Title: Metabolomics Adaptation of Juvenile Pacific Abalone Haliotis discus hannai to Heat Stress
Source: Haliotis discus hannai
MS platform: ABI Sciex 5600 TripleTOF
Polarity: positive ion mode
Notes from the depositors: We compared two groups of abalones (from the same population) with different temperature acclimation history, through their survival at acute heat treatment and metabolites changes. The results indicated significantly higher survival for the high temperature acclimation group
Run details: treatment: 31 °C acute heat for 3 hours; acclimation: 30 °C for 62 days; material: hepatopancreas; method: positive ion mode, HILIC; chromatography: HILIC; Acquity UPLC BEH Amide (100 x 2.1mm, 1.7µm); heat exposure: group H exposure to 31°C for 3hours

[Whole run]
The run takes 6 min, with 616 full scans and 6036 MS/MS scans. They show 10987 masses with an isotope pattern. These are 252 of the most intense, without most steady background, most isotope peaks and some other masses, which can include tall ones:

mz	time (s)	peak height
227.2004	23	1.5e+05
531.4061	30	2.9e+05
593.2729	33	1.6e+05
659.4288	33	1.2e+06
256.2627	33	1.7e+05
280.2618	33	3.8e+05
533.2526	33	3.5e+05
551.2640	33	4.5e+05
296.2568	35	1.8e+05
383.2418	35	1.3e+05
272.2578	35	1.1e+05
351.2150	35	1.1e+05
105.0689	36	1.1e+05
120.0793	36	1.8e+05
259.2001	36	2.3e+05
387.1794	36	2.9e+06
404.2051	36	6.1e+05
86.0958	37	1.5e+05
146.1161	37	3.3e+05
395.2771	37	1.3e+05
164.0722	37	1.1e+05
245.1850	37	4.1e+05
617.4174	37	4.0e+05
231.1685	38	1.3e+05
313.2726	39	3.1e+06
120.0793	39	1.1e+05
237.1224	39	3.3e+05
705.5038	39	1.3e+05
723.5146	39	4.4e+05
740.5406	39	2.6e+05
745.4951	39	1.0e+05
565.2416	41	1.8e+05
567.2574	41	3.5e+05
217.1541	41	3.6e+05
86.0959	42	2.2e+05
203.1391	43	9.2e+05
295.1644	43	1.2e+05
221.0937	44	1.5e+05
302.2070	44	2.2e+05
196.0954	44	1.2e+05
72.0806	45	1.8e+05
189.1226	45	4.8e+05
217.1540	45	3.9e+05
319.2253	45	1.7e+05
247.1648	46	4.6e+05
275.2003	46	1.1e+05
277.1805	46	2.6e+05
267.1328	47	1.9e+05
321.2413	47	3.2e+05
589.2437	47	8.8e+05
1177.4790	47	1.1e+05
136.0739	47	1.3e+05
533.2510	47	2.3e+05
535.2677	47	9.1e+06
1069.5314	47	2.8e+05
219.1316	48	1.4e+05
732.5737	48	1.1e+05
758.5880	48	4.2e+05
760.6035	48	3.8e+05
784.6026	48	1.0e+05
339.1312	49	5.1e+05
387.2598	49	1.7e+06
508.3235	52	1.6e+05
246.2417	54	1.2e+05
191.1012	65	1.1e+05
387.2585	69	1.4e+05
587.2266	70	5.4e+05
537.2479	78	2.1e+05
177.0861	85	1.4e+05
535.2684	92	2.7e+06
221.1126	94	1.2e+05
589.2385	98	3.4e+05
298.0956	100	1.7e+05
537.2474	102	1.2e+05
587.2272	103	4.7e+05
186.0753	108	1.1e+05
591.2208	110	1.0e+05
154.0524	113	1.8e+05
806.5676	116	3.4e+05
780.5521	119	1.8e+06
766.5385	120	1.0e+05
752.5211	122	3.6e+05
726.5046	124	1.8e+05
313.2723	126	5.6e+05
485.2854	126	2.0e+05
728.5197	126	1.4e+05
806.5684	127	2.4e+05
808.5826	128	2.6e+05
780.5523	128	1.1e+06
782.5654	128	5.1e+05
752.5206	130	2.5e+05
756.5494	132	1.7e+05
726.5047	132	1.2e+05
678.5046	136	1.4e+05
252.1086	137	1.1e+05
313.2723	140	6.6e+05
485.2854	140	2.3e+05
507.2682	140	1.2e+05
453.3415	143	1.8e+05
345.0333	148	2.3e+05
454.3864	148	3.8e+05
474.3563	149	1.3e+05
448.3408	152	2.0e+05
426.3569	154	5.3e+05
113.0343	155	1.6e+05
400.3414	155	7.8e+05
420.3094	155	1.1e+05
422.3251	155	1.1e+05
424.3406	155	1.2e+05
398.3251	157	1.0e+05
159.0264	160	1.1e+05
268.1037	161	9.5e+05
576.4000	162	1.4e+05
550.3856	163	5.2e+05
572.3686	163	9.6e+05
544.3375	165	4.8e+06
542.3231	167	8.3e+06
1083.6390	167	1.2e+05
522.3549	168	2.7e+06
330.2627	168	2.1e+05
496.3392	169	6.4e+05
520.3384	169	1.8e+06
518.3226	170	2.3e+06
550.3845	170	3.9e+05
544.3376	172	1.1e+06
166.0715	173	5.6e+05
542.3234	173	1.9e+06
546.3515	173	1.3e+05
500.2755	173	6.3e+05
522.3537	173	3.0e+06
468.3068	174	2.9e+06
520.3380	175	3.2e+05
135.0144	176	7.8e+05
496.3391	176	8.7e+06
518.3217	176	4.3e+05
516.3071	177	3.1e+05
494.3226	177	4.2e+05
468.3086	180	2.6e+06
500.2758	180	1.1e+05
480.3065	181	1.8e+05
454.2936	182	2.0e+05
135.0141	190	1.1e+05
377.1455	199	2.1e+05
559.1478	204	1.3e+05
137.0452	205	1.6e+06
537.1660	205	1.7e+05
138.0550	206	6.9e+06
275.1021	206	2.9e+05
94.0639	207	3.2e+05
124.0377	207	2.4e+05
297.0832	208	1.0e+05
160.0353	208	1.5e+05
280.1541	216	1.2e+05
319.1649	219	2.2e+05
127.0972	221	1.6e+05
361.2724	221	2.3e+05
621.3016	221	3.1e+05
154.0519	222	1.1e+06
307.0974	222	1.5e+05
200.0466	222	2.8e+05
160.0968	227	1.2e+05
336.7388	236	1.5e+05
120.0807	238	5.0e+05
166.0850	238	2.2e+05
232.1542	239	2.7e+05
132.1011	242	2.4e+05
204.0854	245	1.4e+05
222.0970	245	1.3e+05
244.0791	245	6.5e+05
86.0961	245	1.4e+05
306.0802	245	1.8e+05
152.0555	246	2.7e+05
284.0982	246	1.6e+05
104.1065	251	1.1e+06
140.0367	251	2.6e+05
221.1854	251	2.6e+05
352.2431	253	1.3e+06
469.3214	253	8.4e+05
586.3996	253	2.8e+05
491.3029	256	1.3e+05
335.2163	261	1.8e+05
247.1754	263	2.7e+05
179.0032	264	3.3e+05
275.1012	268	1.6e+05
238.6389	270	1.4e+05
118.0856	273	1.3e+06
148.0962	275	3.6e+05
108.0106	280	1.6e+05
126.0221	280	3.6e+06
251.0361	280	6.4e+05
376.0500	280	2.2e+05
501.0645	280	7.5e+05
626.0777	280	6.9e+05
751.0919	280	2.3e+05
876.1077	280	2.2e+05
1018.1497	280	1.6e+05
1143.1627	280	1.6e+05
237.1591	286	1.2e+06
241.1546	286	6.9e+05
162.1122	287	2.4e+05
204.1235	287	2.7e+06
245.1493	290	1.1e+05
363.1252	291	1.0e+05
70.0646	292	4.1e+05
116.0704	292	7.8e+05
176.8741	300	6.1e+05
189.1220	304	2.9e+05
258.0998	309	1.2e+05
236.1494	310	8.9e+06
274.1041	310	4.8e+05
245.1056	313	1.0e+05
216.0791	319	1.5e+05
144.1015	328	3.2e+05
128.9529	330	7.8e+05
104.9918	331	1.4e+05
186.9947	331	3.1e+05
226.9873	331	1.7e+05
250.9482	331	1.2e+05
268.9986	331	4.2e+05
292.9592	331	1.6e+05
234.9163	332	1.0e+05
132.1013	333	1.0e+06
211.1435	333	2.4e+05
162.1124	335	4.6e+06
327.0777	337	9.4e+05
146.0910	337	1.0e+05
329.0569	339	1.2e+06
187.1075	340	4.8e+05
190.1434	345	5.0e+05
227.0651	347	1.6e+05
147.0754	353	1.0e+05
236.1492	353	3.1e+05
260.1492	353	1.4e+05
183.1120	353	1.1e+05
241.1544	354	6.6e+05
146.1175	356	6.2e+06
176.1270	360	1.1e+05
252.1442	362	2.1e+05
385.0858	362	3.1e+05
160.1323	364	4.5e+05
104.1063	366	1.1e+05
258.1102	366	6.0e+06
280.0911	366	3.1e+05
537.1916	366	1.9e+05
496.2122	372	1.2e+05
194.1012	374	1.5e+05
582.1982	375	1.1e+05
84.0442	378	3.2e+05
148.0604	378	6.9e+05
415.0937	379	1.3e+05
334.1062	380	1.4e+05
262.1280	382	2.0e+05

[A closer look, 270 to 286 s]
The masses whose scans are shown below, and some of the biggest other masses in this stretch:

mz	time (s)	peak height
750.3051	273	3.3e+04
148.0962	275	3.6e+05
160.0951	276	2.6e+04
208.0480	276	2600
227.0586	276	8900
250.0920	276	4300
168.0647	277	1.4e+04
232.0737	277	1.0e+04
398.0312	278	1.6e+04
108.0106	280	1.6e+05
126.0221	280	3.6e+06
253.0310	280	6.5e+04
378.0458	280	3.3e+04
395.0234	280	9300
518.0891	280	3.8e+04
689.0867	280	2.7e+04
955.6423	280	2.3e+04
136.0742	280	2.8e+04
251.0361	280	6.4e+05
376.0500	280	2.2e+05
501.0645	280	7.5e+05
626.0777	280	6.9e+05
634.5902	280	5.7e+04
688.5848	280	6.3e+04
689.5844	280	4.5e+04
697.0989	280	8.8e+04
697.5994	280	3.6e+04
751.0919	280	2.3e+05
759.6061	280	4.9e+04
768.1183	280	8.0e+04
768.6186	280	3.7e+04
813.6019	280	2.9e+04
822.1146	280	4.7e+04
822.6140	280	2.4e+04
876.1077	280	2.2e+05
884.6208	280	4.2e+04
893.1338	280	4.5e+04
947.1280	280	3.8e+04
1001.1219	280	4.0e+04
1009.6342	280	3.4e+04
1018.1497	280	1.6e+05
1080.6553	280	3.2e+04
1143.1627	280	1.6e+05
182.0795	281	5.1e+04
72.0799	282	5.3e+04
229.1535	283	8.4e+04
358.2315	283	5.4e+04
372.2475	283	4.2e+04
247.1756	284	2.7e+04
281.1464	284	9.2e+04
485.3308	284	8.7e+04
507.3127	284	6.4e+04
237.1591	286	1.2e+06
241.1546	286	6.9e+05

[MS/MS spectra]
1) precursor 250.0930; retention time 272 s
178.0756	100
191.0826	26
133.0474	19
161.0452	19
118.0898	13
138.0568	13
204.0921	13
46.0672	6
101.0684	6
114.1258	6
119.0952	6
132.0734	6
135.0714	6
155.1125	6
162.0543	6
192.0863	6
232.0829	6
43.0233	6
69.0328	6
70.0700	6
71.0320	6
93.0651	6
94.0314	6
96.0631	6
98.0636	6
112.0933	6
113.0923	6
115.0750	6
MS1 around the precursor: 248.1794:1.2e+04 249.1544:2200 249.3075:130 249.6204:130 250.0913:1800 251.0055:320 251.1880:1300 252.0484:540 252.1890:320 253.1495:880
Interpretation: Tentative composition C10H12N5O3+. Estimated probability 0.68.
Peaks: 232.0829 = C10H10N5O2+ (loss of H2O) | 138.0568 = C7H8NO2+

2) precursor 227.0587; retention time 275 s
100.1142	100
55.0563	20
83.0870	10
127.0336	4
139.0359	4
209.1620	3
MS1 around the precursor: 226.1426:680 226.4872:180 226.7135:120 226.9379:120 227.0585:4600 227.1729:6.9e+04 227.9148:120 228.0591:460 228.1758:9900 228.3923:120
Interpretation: Low-mass fragments fit 83.0870 C6H11+. Formula: undetermined. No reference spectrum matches. The spectrum may be mixed.

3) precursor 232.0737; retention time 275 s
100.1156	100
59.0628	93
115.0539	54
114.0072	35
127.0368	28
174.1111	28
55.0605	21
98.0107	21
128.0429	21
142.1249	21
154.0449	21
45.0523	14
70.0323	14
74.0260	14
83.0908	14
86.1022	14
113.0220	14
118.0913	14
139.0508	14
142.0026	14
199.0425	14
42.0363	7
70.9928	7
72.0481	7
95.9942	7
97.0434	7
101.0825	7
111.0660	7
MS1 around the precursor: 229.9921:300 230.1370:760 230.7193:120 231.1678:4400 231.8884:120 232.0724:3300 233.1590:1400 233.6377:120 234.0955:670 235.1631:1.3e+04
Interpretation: Formula: undetermined. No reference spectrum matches.

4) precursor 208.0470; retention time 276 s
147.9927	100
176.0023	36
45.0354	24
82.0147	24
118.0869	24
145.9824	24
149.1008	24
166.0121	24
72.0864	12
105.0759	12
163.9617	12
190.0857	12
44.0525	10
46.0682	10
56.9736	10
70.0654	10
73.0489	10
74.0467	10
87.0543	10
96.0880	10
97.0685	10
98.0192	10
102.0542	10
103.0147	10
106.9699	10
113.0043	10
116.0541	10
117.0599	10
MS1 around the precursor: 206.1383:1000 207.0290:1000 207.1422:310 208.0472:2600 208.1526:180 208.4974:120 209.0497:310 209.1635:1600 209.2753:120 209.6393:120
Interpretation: Low-mass fragments fit 102.0542 C4H8NO2+, 70.0654 C4H8N+, 45.0354 C2H5O+. Formula: undetermined. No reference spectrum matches.

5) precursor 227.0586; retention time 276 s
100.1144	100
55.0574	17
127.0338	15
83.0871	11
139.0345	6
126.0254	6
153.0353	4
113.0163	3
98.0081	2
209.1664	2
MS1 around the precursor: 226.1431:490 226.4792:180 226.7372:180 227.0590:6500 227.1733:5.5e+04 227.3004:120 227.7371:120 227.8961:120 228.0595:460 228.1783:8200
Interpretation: Low-mass fragments fit 83.0871 C6H11+. Formula: undetermined. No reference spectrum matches. The spectrum may be mixed.

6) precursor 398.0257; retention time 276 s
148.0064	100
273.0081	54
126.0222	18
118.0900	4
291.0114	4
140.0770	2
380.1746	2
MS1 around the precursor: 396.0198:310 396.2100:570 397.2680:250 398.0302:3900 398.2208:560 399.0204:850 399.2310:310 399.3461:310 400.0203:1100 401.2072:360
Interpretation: Tentative formulas, best first: C15H13FN3O5S2+ 0.22. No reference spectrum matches.

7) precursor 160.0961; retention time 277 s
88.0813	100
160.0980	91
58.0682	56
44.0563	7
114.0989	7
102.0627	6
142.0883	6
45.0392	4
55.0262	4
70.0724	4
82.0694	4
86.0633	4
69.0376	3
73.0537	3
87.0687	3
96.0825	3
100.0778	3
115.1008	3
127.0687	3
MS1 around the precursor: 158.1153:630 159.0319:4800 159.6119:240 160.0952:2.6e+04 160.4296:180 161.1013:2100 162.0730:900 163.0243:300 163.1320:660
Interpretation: Tentative composition C7H14NO3+. The call may need more than this one scan. Some main peaks are unassigned, so the spectrum may be mixed.

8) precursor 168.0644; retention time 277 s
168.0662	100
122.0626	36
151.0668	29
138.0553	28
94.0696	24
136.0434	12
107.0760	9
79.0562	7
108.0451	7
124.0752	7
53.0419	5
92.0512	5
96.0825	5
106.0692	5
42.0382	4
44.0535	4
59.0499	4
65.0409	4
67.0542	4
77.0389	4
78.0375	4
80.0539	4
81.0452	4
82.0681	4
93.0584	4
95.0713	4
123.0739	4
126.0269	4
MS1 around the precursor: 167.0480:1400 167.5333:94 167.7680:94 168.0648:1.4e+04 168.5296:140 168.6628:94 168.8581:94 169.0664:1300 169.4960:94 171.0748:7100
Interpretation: Ion C8H10NO3+, likely [M+H]+ of C8H9NO3; structure open.

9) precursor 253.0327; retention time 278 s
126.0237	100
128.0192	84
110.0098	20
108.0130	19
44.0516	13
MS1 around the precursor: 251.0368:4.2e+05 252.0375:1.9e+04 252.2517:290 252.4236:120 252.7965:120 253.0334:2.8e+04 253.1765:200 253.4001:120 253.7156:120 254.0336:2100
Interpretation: Tentative formulas, best first: C3H15N2O7P2+ 0.17. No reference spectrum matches.

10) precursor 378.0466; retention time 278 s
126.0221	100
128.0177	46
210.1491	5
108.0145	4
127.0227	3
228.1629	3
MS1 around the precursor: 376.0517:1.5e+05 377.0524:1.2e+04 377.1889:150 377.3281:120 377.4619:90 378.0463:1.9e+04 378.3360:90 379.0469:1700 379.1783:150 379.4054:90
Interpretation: Tentative formulas, best first: C11H17NNaO10S+ 0.20; C17H16NO5S2+ 0.09. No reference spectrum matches.

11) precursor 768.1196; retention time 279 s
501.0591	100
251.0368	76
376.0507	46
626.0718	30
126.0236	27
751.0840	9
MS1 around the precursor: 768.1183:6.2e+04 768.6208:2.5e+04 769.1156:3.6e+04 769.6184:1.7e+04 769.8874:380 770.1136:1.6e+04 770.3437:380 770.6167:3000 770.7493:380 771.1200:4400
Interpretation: Reads as multiply charged ion. Another ion of the same compound would help confirm this. Estimated probability 0.90.

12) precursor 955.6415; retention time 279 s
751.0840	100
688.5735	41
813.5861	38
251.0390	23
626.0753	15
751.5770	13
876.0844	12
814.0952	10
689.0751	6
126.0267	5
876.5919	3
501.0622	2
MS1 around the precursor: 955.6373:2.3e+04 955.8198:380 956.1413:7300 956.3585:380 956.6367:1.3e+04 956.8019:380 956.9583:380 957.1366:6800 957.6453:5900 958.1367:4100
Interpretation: Reads as multiply charged ion. Another ion of the same compound would help confirm this. Estimated probability 0.90.

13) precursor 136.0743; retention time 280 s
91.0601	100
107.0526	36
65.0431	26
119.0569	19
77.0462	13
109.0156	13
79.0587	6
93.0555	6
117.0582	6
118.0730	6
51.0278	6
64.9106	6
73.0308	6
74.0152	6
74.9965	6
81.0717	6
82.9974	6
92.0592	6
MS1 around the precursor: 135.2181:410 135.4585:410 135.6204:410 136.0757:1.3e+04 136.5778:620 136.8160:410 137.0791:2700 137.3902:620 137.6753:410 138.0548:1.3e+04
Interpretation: The ion is C8H10NO+. A better scan would help confirm this. Some main peaks are unassigned, so the spectrum may be mixed.

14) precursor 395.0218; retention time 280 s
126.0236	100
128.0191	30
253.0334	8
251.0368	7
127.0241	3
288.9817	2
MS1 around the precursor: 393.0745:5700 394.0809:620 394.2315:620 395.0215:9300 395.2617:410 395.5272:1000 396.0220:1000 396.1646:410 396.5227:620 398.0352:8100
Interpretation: Tentative formulas, best first: C10H12N4O11P+ 0.37. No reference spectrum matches.

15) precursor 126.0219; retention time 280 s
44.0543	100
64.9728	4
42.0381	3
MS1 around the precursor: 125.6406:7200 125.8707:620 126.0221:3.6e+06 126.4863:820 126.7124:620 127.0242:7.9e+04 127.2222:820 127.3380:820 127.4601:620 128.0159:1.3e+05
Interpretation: Tentative composition C2H8NO3S+. The call may need more than this one scan. Some main peaks are unassigned, so the spectrum may be mixed.

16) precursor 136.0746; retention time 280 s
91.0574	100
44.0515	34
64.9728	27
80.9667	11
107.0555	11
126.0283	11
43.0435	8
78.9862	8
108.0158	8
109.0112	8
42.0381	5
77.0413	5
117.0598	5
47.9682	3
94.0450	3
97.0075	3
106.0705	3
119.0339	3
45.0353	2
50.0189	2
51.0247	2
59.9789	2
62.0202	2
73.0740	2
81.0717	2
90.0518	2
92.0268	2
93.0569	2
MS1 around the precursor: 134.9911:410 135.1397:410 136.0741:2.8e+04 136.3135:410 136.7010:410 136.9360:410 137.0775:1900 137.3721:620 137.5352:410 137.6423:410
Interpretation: Tentative composition C8H10NO+. May be an in-source fragment. Some main peaks are unassigned, so the spectrum may be mixed.

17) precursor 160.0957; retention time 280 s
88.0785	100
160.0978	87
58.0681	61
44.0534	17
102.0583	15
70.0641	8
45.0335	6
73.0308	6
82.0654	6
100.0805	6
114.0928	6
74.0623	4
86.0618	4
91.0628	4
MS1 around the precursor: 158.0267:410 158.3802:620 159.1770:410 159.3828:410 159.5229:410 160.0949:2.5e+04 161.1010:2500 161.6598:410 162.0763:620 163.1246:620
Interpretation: Tentative composition C7H14NO3+. Another ion of the same compound would help confirm this. Some main peaks are unassigned, so the spectrum may be mixed.

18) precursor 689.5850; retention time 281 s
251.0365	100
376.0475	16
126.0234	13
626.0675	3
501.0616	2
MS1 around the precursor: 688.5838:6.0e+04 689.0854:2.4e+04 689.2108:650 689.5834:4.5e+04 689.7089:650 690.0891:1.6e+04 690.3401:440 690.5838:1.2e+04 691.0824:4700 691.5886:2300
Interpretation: Tentative formulas, best first: C40H82O6P+ 0.14. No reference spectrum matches.

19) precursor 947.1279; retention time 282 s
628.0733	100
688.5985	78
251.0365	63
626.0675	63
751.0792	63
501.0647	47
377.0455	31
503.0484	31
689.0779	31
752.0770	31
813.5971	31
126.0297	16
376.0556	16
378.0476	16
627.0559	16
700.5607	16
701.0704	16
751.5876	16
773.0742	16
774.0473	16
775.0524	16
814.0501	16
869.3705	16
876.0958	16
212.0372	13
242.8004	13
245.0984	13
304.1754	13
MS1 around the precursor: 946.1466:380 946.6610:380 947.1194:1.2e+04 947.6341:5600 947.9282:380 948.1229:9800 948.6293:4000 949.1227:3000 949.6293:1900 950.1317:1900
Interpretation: Reads as multiply charged ion. Another ion of the same compound would help confirm this. Estimated probability 0.90.

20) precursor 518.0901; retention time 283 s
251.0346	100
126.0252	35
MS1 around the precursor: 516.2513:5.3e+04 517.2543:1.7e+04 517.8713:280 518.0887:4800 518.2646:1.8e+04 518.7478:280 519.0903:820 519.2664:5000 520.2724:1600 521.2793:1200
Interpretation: Tentative formulas, best first: C16H25NO16P+ 0.16. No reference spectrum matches. The spectrum may be mixed.

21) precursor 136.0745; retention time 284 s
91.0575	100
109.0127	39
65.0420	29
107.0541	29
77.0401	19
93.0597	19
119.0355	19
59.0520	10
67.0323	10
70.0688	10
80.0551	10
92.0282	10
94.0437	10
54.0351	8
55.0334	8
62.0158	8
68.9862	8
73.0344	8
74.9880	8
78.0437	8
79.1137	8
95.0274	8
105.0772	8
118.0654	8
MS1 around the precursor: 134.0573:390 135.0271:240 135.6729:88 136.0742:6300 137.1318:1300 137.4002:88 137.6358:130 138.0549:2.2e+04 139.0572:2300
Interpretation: The ion is C8H10NO+. Some main peaks are unassigned, so the spectrum may be mixed.

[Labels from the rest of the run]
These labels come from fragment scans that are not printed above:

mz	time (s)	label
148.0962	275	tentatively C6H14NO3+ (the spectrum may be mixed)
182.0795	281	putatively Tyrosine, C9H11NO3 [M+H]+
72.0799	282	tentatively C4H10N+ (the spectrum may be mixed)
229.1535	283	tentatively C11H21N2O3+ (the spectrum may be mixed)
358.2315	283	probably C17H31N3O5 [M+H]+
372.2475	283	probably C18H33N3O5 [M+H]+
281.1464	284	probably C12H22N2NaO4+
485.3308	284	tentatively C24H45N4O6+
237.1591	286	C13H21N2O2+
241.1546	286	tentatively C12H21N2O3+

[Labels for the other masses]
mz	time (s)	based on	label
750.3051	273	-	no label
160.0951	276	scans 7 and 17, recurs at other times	tentatively C7H14NO3+ (the spectrum may be mixed) (perhaps background, or a peak's tail)
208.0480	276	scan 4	no label
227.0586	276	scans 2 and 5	no label
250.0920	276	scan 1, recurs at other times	tentatively C10H12N5O3+ (perhaps background, or a peak's tail)
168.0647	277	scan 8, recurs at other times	probably C8H9NO3 [M+H]+ (perhaps background, or a peak's tail)
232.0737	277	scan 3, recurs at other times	no label (perhaps background, or a peak's tail)
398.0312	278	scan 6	no label
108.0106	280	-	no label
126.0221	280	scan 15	tentatively C2H8NO3S+ (the spectrum may be mixed)
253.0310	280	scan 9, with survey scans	probably an isotope peak of 251.0361
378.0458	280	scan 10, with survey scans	probably an isotope peak of 376.0500
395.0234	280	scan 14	no label
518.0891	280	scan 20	no label
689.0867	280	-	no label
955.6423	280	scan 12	probably a multiply charged ion
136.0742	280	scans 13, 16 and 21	probably C8H10NO+ (the spectrum may be mixed)
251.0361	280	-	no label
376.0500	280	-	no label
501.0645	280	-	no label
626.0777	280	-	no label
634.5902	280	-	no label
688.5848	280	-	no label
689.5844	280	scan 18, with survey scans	probably an isotope peak of 688.5848
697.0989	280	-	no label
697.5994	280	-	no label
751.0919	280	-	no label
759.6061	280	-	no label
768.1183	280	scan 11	probably a multiply charged ion
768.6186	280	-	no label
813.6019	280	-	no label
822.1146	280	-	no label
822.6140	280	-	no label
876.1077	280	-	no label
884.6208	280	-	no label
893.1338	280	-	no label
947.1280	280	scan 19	probably a multiply charged ion
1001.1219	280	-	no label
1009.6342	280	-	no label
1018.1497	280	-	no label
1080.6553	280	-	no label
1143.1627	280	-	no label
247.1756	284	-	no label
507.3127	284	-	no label